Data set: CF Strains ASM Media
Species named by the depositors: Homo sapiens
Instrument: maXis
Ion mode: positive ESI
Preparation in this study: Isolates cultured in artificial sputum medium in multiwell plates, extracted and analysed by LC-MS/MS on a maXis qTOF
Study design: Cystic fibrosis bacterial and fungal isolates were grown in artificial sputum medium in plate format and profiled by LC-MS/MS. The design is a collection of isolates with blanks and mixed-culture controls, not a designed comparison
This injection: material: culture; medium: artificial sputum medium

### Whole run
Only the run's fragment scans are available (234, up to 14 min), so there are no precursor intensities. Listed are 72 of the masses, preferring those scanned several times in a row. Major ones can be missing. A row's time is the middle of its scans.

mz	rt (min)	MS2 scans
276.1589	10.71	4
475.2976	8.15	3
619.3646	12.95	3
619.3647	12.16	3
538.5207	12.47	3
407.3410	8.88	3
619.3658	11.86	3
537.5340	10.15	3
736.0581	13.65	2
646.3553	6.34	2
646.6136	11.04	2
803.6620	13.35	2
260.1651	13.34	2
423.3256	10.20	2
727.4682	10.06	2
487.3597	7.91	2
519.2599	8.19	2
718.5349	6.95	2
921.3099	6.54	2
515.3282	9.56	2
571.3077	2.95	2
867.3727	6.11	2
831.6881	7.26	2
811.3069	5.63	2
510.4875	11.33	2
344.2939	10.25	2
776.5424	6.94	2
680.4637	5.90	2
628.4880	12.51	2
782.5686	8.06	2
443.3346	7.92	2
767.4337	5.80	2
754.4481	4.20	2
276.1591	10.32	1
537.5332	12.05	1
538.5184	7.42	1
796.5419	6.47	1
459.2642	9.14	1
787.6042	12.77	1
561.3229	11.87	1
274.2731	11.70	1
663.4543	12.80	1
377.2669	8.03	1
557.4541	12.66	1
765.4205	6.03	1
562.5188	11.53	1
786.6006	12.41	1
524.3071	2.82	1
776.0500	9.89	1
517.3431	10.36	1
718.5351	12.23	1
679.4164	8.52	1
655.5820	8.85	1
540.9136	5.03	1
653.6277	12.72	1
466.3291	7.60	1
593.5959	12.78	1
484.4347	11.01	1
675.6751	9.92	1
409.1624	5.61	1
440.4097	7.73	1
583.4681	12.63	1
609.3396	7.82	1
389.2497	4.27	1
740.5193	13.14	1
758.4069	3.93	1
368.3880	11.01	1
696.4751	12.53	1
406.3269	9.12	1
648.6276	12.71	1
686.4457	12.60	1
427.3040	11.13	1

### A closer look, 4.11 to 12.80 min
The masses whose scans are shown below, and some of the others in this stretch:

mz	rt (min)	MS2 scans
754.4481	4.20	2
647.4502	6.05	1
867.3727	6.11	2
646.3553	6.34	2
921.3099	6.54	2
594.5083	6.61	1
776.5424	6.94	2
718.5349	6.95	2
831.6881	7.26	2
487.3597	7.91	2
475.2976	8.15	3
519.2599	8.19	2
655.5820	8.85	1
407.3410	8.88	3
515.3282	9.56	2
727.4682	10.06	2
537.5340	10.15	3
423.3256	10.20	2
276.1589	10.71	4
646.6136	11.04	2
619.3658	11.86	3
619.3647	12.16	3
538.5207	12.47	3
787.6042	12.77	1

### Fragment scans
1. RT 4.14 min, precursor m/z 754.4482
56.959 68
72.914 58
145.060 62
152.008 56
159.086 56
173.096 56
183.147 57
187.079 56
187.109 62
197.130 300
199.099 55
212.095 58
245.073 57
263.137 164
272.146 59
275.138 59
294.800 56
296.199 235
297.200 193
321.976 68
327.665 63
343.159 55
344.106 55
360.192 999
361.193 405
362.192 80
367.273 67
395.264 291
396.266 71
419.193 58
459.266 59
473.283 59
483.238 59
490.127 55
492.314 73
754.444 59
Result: C39H60N7O8+; most likely C39H59N7O8 as [M+H]+. No structure assigned. Confidence 0.86.
Peak assignments:
- 754.444 = precursor
- 459.266 = C29H35N2O3+
- 275.138 = C15H19N2O3+
- 197.130 = C10H17N2O2+
- 173.096 = C12H13O+
- 145.060 = C5H9N2O3+
Ranked candidates for C39H59N7O8 [M+H]+:
- CC(C)C(N)C(=O)N1CCCC1C(=O)NC(C(=O)NC(C(=O)N1CCCC1C(=O)N1CCCC1C(=O)NC(Cc1ccccc1)C(=O)O)C(C)C)C(C)C (in silico) (0.19)
- CC(C)C(NC(=O)C1CCCN1)C(=O)NC(C(=O)NC(C(=O)N1CCCC1C(=O)N1CCCC1C(=O)NC(Cc1ccccc1)C(=O)O)C(C)C)C(C)C (in silico) (0.03)
- not listed (0.78)

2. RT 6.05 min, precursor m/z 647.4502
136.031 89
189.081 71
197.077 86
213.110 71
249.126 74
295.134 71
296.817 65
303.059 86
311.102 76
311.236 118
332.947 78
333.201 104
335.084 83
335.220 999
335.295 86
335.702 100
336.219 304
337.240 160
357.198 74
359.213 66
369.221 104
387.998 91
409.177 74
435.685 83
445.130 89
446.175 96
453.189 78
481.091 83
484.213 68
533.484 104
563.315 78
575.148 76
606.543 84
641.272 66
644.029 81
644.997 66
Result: Tentative composition C36H64NaO8+. Confidence 0.69.
Peak assignments:
- 337.240 = C20H33O4+
- 333.201 = C18H30NaO4+
- 295.134 = C19H19O3+
- 213.110 = C9H18NaO4+

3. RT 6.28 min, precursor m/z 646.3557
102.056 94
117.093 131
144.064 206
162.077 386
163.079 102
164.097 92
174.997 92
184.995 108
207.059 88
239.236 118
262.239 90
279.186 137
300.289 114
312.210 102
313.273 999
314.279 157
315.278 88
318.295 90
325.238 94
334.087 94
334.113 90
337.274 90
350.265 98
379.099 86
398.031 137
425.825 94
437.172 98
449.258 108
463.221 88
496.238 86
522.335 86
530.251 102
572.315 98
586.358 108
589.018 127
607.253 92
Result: Small ions: 102.056 C4H8NO2+. No confident formula. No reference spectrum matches.

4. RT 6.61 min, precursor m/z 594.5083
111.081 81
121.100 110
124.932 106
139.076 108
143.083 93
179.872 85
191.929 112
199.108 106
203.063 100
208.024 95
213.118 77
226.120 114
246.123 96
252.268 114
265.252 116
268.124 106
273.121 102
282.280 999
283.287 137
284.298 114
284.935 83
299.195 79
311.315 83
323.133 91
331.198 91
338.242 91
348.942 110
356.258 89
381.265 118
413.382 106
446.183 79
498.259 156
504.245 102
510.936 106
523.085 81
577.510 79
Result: A weak lead: Cer 36:3;O4, C36H67NO5, [M+H]+. Confidence 0.58.
Peak assignments:
- 381.265 = C22H37O5+
- 282.280 = C18H36NO+
- 265.252 = C18H33O+
- 252.268 = C17H34N+
- 139.076 = C8H11O2+
- 121.100 = C9H13+
- 111.081 = C7H11O+

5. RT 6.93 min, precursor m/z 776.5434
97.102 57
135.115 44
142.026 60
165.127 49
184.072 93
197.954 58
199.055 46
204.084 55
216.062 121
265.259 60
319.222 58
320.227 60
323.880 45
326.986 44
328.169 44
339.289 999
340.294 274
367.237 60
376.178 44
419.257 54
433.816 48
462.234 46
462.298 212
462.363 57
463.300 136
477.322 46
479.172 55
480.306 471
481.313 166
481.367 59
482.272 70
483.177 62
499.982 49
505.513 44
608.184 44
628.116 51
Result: Tentative composition C41H79NO10P+. Confidence 0.83. Likely class: Glycerophospholipids.
Peak assignments:
- 481.367 = C25H54O6P+
- 481.313 = C27H45O7+
- 480.306 = C23H47NO7P+
- 462.298 = C23H45NO6P+
- 376.178 = C20H26NO6+
- 367.237 = C21H36O3P+
- 339.289 = C21H39O3+
- 216.062 = C5H15NO6P+
- 165.127 = C11H17O+
- 97.102 = C7H13+

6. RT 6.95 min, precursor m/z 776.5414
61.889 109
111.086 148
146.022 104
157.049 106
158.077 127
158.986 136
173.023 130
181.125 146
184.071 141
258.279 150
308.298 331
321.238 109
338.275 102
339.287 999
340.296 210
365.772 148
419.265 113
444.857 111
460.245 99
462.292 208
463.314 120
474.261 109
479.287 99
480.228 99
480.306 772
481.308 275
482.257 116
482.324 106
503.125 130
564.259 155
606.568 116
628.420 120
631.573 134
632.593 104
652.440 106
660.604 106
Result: Tentative composition C41H79NO10P+. Confidence 0.75.
Peak assignments:
- 628.420 = C30H63NO10P+
- 482.324 = C23H49NO7P+
- 480.306 = C23H47NO7P+
- 474.261 = C23H41NO7P+
- 460.245 = C22H39NO7P+
- 339.287 = C21H39O3+
- 258.279 = C16H36NO+
- 158.986 = C5H4O4P+
- 157.049 = C7H9O4+

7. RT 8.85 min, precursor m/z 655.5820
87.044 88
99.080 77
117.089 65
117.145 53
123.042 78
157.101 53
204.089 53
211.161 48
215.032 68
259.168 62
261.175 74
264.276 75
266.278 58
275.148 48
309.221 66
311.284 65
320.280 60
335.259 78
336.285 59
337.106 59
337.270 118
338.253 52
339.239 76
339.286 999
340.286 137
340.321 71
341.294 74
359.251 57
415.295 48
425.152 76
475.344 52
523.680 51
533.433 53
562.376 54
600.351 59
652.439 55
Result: Small ions: 157.101 C12H13+, 87.044 C4H7O2+. No confident formula. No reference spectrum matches.

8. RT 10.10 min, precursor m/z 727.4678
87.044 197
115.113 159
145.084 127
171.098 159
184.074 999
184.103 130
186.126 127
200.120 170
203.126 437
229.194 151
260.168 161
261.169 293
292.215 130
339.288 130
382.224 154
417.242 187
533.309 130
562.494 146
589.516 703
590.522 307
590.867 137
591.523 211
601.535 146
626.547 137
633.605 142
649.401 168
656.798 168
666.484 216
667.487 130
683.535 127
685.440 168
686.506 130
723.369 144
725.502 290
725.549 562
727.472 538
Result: Small ions: 115.113 C7H15O+, 87.044 C4H7O2+. No confident formula. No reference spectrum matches.

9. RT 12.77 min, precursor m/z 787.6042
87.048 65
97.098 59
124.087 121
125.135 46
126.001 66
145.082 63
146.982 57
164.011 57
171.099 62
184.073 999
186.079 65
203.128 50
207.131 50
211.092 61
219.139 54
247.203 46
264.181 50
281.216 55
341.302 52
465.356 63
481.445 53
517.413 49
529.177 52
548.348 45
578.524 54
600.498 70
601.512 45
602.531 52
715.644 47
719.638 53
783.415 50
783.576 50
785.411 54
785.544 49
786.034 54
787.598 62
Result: Ion formula C44H85NO8P+; adduct and structure open. The selected precursor is its M+1 isotope peak. Confidence 0.90.

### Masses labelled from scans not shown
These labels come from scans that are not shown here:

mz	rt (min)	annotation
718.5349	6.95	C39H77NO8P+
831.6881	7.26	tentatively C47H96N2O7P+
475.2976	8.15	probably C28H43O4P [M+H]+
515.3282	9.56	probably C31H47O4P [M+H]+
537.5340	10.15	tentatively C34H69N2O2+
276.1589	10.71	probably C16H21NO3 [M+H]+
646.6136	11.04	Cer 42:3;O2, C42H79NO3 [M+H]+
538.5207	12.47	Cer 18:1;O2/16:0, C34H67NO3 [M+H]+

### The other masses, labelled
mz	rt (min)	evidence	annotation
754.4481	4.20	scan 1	probably C39H59N7O8 [M+H]+
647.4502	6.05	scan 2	tentatively C36H64NaO8+
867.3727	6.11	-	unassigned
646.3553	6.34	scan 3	unassigned
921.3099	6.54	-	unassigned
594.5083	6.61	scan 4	tentatively Cer 36:3;O4, C36H67NO5 [M+H]+
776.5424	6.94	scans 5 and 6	tentatively C41H79NO10P+
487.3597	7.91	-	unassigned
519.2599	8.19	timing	probably [M+2Na-H]+ of the molecule that gives 475.2976 (C28H43O4P)
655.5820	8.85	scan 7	unassigned
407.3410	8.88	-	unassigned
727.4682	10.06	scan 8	unassigned
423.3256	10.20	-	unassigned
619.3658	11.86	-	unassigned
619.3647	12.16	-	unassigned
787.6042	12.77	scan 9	perhaps an isotope peak of C44H85NO8P+

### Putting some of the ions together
- At 8.15 min, 2 masses probably come from one molecule, C28H43O4P: 475.2976 [M+H]+ and 519.2599 [M+2Na-H]+.